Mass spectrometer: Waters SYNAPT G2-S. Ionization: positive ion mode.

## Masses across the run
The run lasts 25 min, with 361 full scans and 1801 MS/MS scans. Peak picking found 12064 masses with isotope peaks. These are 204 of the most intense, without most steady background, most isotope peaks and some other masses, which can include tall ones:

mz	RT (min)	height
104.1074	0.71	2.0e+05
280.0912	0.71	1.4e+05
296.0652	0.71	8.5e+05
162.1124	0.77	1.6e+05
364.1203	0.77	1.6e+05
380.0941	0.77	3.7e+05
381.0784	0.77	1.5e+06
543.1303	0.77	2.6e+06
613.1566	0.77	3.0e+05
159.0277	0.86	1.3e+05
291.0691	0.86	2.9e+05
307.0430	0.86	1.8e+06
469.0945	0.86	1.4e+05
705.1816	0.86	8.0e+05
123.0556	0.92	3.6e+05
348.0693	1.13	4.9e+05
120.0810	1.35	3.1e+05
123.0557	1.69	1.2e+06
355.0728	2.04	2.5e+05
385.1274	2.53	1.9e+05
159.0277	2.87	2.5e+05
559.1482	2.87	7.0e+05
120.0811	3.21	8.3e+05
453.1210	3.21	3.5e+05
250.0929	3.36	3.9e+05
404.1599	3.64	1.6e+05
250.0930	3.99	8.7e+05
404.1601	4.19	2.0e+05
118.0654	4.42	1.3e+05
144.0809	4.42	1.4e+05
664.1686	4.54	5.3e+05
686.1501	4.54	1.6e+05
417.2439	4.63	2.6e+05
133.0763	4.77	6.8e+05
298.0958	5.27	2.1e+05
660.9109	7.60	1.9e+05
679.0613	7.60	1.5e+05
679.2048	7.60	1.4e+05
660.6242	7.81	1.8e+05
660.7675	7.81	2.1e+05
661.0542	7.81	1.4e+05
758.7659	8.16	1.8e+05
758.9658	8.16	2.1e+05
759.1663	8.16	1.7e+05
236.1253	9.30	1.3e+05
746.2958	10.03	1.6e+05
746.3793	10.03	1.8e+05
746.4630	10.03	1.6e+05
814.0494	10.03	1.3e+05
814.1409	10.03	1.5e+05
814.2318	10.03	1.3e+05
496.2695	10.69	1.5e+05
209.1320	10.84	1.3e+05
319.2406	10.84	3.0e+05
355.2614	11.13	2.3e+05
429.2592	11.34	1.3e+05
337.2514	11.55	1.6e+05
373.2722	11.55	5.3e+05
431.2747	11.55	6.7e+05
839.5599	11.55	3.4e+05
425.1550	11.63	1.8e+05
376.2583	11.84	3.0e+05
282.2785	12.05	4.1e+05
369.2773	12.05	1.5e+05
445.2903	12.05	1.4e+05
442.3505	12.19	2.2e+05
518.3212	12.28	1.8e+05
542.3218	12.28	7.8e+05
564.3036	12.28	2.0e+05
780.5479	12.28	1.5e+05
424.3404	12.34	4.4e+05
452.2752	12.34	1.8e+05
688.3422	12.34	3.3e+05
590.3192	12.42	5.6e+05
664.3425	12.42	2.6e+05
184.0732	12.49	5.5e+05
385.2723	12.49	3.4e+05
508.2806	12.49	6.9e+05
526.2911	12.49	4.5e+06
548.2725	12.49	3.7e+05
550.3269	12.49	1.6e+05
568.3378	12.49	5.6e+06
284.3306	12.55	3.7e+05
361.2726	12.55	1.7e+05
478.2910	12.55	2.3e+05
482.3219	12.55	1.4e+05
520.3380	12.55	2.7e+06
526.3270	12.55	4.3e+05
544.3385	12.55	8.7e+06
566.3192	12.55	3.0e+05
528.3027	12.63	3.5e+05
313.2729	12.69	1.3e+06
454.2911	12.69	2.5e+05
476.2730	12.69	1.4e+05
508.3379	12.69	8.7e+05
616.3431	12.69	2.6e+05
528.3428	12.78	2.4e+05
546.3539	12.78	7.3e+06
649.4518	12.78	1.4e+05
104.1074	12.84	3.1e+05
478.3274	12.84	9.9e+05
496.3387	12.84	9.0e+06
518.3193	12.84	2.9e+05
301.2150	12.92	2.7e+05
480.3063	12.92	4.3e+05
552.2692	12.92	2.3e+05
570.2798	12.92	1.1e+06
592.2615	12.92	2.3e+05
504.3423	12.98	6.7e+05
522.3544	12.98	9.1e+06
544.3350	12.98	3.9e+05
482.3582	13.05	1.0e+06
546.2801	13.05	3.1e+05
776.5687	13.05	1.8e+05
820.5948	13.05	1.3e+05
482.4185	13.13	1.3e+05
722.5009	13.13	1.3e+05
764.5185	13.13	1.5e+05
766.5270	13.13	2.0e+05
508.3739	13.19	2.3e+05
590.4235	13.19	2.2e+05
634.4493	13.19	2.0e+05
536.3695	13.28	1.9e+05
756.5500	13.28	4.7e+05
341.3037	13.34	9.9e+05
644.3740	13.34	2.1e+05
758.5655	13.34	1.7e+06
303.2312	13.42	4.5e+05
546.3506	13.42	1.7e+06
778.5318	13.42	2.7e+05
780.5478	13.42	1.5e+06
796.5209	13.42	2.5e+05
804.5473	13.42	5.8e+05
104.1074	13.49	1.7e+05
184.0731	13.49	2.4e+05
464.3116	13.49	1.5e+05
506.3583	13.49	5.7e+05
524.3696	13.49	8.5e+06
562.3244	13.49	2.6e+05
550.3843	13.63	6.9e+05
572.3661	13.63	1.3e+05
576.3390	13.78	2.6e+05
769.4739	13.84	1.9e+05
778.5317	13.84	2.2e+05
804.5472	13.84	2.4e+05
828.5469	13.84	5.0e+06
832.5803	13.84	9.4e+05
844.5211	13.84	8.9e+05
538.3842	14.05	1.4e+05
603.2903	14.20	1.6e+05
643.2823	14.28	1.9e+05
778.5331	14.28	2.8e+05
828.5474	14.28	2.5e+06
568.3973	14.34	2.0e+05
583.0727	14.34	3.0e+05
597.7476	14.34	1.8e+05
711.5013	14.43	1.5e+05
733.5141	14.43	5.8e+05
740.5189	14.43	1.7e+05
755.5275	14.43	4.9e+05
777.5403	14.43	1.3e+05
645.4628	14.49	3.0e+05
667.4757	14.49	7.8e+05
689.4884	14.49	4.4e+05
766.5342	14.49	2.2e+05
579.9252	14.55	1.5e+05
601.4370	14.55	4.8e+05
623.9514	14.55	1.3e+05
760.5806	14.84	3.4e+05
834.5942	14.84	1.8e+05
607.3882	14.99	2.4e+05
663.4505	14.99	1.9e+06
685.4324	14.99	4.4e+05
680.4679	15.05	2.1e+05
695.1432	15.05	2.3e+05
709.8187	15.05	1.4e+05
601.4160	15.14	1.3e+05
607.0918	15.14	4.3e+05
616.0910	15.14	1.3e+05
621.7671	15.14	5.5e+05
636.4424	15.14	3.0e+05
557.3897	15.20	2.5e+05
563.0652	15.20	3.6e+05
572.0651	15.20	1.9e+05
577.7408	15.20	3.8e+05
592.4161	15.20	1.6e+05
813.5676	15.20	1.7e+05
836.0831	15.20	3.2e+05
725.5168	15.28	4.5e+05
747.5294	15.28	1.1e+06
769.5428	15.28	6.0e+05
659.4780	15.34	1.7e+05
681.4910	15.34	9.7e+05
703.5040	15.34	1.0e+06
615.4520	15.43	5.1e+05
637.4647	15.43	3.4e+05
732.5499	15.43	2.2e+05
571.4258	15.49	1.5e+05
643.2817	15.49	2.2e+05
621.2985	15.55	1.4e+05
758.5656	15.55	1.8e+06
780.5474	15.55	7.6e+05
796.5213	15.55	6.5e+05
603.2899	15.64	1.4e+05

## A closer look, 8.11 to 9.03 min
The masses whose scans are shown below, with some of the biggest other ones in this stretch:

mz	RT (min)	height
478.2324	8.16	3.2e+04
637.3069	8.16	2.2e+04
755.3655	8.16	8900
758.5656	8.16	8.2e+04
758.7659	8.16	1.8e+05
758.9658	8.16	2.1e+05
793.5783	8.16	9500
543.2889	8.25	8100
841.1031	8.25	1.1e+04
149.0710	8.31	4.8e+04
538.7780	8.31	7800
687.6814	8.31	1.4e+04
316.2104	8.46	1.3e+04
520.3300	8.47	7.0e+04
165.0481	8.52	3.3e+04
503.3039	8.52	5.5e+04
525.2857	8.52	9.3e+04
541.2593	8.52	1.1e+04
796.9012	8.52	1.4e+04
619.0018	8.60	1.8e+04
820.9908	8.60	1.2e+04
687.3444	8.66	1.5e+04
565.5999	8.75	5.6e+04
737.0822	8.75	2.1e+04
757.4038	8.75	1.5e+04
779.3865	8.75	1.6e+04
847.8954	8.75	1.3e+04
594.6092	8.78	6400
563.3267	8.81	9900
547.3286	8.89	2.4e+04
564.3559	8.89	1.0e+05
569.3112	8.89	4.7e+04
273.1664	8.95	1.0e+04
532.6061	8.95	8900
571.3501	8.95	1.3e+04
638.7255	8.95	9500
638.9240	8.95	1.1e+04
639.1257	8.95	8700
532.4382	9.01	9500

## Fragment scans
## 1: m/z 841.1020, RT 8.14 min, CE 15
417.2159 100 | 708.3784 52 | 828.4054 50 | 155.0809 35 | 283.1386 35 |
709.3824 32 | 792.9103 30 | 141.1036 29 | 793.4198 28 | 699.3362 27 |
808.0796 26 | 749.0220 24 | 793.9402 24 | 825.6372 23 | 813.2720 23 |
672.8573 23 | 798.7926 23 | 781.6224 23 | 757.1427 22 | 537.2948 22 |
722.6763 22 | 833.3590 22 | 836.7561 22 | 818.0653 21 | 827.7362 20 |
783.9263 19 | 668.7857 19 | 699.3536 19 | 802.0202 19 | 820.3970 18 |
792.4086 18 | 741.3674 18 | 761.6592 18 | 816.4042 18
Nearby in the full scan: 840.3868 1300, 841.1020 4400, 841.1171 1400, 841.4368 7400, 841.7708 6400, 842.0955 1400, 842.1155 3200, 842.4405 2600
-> Reads as multiply charged ion. Another ion of the same compound would help confirm this. Confidence 0.90. The spectrum may be mixed.

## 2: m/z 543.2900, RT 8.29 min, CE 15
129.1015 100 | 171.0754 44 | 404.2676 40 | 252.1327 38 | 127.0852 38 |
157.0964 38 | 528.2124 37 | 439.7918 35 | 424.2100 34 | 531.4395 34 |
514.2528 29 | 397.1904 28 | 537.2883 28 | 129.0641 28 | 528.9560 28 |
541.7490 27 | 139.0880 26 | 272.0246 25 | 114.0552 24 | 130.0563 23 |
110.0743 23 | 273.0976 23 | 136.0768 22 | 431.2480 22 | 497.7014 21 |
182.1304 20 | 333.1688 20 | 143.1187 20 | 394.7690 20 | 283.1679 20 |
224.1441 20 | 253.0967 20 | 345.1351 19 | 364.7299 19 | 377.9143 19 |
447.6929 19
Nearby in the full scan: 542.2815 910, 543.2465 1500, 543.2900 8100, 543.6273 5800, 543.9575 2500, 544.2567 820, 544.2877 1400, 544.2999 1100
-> Small ions: 143.1187 C7H15N2O+, 136.0768 C8H10NO+, 114.0552 C5H8NO2+. Often a marker: 136.0768 (tyrosine immonium); isomers are possible. No confident formula. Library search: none. The spectrum may be mixed.

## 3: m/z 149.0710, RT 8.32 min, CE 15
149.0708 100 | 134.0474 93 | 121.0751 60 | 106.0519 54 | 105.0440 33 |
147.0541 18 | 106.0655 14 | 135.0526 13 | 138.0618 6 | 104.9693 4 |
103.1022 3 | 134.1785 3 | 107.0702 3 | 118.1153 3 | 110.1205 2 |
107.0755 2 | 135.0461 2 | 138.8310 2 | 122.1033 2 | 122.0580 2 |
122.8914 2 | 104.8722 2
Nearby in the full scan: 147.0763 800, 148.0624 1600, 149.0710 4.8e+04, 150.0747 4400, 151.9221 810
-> Tentative composition C8H9N2O+. This spectrum alone may not be enough to confirm it. Confidence 0.71.
Peak formulas, by exact mass:
105.0440 = C6H5N2+ (C2H4O lost)
106.0519 = C6H6N2+•
106.0655 = C7H8N+ (HNCO lost)
134.0474 = C7H6N2O+•
149.0708 = C8H9N2O+ (precursor)
Structure candidates for C8H8N2O [M+H]+, most likely first:
5-methyl-1,3-dihydrobenzimidazol-2-one, Cc1ccc2[nH]c(=O)[nH]c2c1 0.31
4-methyl-1,3-dihydrobenzimidazol-2-one, Cc1cccc2[nH]c(=O)[nH]c12 0.06
something else 0.63

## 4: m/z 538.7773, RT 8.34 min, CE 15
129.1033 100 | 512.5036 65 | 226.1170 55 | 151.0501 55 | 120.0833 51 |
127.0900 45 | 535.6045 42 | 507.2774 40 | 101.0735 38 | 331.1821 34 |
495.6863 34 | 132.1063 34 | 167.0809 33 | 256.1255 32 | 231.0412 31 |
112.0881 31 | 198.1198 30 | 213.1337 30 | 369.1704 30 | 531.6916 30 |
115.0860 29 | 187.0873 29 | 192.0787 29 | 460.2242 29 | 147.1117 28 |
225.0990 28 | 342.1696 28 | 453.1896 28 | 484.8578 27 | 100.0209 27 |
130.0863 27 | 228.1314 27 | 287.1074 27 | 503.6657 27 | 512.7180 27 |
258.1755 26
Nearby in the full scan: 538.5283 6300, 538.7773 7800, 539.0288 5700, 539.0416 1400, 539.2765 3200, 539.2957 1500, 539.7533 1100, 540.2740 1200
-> Small ions: 129.1033 C6H13N2O+, 115.0860 C5H11N2O+. No confident formula. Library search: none. The spectrum may be mixed.

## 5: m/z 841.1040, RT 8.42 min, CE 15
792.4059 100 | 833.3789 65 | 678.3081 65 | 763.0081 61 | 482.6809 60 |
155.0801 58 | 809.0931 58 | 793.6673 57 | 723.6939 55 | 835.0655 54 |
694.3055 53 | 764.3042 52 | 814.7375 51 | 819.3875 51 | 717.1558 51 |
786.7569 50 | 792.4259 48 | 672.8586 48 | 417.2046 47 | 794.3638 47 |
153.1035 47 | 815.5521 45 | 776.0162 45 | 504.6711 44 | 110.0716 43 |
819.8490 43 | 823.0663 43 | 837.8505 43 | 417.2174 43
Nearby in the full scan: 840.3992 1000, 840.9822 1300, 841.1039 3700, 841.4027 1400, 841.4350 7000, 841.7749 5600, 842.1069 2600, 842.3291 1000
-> Reads as multiply charged ion. Another ion of the same compound would help confirm this. Confidence 0.90. The spectrum may be mixed.

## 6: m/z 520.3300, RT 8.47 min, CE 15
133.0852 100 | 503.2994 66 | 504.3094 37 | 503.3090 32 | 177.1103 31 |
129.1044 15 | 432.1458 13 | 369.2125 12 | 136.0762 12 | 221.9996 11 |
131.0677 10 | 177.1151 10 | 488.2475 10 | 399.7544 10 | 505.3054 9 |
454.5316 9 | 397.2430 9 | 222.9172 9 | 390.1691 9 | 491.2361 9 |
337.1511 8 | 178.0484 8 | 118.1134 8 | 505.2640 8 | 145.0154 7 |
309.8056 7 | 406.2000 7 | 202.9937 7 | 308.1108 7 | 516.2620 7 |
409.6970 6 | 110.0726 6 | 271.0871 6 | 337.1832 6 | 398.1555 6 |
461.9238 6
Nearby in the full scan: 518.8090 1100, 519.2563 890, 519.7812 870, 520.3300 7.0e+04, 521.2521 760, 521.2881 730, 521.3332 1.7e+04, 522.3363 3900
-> Likely undecaethylene glycol, OCCOCCOCCOCCOCCOCCOCCOCCOCCOCCOCCO (C22H46O12, [M+NH4]+).

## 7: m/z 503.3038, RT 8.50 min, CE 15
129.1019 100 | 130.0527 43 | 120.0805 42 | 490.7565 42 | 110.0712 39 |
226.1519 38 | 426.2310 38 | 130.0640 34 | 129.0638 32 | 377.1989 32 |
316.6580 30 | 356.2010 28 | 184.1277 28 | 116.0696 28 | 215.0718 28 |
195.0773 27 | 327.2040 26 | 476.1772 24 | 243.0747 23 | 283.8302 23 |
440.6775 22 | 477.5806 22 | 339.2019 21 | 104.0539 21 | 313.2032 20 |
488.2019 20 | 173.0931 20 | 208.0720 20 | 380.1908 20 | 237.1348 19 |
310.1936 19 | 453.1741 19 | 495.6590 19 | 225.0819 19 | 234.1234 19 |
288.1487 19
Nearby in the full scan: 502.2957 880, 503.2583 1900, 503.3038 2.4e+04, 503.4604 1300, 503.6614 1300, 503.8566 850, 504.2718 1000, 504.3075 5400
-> Small ions: 120.0805 C8H10N+, 110.0712 C5H8N3+. Often a marker: 120.0805 (phenylalanine immonium), 110.0712 (histidine immonium); isomers are possible. No confident formula. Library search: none.

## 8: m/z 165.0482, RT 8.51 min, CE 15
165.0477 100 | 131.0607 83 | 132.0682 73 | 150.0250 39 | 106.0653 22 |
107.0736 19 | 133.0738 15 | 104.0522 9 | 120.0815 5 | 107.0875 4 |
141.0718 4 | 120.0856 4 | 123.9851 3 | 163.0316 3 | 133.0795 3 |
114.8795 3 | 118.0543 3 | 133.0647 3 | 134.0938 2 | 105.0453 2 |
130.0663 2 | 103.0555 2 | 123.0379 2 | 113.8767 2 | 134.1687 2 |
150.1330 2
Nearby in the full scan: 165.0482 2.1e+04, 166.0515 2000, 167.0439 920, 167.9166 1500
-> C8H9N2S+; most likely C8H8N2S as [M+H]+. No structure assigned. Confidence 0.75. Likely class: Benzimidazoles.
Peak formulas, by exact mass:
106.0653 = C7H8N+ (CHNS lost)
107.0736 = C7H9N+•
131.0607 = C8H7N2+ (H2S lost)
132.0682 = C8H8N2+•
150.0250 = C7H6N2S+•
165.0477 = C8H9N2S+ (precursor)
Structure candidates for C8H8N2S [M+H]+, most likely first:
4-methyl-1,3-dihydrobenzimidazole-2-thione, Cc1cccc2[nH]c(=S)[nH]c12 0.34
5-methyl-1,3-dihydrobenzimidazole-2-thione, Cc1ccc2[nH]c(=S)[nH]c2c1 0.23
5-methyl-1,2-dihydroindazole-3-thione, Cc1ccc2[nH][nH]c(=S)c2c1 0.03
something else 0.40

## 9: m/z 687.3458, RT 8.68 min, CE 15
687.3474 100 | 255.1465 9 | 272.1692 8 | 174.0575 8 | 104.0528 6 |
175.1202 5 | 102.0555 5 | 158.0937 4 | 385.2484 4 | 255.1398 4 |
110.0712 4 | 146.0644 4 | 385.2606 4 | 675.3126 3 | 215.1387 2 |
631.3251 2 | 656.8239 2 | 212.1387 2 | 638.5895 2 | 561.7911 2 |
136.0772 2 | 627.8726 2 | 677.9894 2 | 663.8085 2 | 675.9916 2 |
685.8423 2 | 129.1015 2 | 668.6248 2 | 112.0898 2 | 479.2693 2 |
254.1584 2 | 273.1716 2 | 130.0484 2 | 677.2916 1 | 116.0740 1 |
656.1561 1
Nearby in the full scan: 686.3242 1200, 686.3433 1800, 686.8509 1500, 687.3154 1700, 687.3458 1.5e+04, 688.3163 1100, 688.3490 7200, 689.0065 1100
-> Small ions: 110.0712 C5H8N3+, 102.0555 C4H8NO2+. Often a marker: 110.0712 (histidine immonium); isomers are possible. No confident formula. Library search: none. The spectrum may be mixed.

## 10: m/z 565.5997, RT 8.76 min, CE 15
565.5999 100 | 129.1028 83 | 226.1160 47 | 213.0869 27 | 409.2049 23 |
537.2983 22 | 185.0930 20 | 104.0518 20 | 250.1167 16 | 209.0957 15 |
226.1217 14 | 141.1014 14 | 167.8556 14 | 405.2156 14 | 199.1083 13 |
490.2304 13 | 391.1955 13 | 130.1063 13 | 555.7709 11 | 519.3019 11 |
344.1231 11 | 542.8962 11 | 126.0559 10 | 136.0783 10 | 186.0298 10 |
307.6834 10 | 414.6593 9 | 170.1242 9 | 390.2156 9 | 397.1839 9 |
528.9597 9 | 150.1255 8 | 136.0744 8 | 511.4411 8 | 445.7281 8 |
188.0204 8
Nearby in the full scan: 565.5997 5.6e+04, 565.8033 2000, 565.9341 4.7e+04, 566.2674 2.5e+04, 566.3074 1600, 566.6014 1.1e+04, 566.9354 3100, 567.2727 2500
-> Small ions: 129.1028 C6H13N2O+, 126.0559 C6H8NO2+. No confident formula. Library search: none. The spectrum may be mixed.

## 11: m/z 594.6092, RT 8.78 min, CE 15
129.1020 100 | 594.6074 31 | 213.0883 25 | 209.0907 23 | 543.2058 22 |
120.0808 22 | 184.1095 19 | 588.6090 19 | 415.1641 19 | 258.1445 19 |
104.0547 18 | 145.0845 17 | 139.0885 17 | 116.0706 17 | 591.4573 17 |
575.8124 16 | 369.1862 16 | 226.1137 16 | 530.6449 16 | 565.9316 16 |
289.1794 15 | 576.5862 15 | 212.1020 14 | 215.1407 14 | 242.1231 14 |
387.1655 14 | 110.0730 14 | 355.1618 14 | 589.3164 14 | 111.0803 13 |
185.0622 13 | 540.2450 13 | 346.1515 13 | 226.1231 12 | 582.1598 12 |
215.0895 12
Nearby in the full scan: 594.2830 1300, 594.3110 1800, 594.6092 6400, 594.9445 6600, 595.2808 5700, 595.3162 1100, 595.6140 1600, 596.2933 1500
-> Small ions: 120.0808 C8H10N+, 116.0706 C5H10NO2+. Often a marker: 120.0808 (phenylalanine immonium); isomers are possible. No confident formula. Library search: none. The spectrum may be mixed.

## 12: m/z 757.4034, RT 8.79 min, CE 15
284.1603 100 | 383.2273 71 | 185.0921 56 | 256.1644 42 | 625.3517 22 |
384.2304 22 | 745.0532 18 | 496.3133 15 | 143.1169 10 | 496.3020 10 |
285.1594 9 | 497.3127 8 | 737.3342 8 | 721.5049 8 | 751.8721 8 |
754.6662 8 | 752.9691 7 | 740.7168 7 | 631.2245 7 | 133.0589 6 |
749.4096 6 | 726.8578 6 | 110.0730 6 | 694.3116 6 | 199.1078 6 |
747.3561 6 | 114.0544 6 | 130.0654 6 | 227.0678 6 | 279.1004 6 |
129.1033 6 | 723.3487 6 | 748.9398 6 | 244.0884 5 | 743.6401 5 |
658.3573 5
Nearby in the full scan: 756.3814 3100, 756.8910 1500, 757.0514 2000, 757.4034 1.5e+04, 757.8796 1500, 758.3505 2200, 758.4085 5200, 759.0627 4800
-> Reads as siloxane background ion. A better scan would help confirm this. Confidence 0.93. The spectrum may be mixed.

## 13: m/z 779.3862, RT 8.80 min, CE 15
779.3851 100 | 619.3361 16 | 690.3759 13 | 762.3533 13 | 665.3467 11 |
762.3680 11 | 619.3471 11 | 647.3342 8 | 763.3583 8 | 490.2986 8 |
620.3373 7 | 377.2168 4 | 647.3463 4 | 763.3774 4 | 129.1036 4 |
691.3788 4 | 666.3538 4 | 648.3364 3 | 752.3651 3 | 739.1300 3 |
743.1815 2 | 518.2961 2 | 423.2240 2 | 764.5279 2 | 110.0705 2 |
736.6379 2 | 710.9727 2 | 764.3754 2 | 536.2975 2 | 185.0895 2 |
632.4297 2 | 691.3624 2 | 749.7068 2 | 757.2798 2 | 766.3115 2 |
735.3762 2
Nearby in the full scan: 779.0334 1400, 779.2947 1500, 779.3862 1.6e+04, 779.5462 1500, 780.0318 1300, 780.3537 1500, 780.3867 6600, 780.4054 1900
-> Small ions: 110.0705 C5H8N3+. No confident formula. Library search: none. The spectrum may be mixed.

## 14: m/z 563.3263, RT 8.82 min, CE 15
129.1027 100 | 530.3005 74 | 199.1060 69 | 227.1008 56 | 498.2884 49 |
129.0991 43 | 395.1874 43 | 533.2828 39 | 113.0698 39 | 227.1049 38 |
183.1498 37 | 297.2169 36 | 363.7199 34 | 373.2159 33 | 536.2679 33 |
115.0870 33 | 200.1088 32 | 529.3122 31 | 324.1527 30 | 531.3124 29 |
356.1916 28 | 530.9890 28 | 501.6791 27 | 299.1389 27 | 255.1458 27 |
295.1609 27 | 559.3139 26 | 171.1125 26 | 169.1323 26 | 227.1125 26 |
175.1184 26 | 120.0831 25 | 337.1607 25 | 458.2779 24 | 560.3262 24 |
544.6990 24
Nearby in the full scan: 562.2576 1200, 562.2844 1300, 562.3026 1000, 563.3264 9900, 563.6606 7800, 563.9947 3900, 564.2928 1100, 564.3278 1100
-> Small ions: 129.1027 C6H13N2O+, 115.0870 C5H11N2O+. No confident formula. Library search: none. The spectrum may be mixed.

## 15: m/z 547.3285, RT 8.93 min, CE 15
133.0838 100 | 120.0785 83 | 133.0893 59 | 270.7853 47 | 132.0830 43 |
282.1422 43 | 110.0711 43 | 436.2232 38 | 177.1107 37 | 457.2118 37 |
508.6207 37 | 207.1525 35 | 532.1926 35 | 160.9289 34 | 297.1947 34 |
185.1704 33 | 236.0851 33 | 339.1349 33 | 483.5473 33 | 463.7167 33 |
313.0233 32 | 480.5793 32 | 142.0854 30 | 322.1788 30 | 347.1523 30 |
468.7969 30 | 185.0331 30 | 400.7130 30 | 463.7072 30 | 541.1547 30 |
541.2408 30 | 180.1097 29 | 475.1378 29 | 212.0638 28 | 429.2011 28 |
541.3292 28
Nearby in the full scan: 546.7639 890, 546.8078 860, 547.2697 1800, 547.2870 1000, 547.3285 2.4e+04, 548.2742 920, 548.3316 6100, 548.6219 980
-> Tentative composition C24H51O13+. A better scan would help confirm this. Much of the strong signal is not assigned to this ion.

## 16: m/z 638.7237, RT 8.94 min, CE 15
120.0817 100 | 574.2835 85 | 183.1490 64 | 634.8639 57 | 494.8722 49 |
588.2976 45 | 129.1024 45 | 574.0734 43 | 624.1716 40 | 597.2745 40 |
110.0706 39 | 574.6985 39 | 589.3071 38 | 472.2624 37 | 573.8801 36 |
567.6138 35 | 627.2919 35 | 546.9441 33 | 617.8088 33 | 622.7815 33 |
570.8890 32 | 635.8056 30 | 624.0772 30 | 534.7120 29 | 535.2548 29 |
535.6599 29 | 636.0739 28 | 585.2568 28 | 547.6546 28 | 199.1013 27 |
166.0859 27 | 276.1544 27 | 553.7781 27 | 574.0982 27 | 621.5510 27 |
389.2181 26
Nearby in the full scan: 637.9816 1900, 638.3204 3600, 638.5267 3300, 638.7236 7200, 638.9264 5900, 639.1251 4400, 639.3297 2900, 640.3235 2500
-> Small ions: 120.0817 C8H10N+, 110.0706 C5H8N3+. Often a marker: 120.0817 (phenylalanine immonium), 110.0706 (histidine immonium); isomers are possible. No confident formula. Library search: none. The spectrum may be mixed.

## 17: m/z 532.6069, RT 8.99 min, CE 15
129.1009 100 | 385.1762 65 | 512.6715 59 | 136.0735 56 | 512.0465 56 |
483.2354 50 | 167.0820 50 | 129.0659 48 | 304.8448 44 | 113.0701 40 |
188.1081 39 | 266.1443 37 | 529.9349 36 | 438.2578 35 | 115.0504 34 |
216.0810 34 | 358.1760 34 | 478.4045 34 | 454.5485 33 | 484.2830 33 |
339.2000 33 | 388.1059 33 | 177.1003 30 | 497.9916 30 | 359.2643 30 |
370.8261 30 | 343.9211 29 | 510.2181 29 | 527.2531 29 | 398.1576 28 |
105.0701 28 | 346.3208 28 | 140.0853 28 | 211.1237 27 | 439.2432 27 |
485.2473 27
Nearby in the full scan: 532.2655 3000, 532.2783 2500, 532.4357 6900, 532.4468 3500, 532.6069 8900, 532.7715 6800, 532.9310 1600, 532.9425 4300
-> Small ions: 129.0659 C5H9N2O2+, 115.0504 C4H7N2O2+, 105.0701 C8H9+. No confident formula. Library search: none. The spectrum may be mixed.

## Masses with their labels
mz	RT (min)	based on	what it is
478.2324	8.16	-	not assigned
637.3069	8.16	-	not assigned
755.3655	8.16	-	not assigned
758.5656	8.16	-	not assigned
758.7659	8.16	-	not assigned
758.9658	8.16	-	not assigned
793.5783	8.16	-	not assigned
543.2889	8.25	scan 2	not assigned
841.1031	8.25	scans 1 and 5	probably a multiply charged ion
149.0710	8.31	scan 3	tentatively C8H9N2O+
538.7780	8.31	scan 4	not assigned
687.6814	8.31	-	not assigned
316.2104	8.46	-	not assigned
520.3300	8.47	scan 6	likely undecaethylene glycol, C22H46O12 [M+NH4]+, usually a lab contaminant
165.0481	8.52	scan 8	probably C8H8N2S [M+H]+
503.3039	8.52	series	likely an ethoxylated polymer, in a series with steps of C2H4O
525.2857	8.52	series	likely an ethoxylated polymer, in a series with steps of C2H4O
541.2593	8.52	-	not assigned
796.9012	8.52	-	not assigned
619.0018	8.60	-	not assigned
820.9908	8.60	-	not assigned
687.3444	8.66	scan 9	not assigned
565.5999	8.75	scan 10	not assigned
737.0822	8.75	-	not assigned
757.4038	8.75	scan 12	probably a siloxane background ion
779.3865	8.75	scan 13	not assigned
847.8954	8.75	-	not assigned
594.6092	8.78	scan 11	not assigned
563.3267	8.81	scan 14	not assigned
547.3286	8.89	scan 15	tentatively C24H51O13+ (the spectrum may be mixed), which with 569.3112 and 564.3559 fits [M+H]+ of C24H50O13, in a PEG-type series, so probably a contaminant
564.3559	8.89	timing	probably [M+NH4]+ of the molecule that gives 547.3286 (tentatively C24H50O13), in a PEG-type series, so probably a contaminant
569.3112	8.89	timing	probably [M+Na]+ of the molecule that gives 547.3286 (tentatively C24H50O13), in a PEG-type series, so probably a contaminant
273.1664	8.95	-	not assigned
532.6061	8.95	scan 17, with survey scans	probably an isotope peak of 532.2709
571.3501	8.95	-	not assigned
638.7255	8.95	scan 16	not assigned
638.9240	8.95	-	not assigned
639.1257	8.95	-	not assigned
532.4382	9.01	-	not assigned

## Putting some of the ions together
- At 8.89 min, 3 masses probably come from one molecule, C24H50O13, in a PEG-type series, so probably a contaminant: 547.3286 [M+H]+, 569.3112 [M+Na]+ and 564.3559 [M+NH4]+.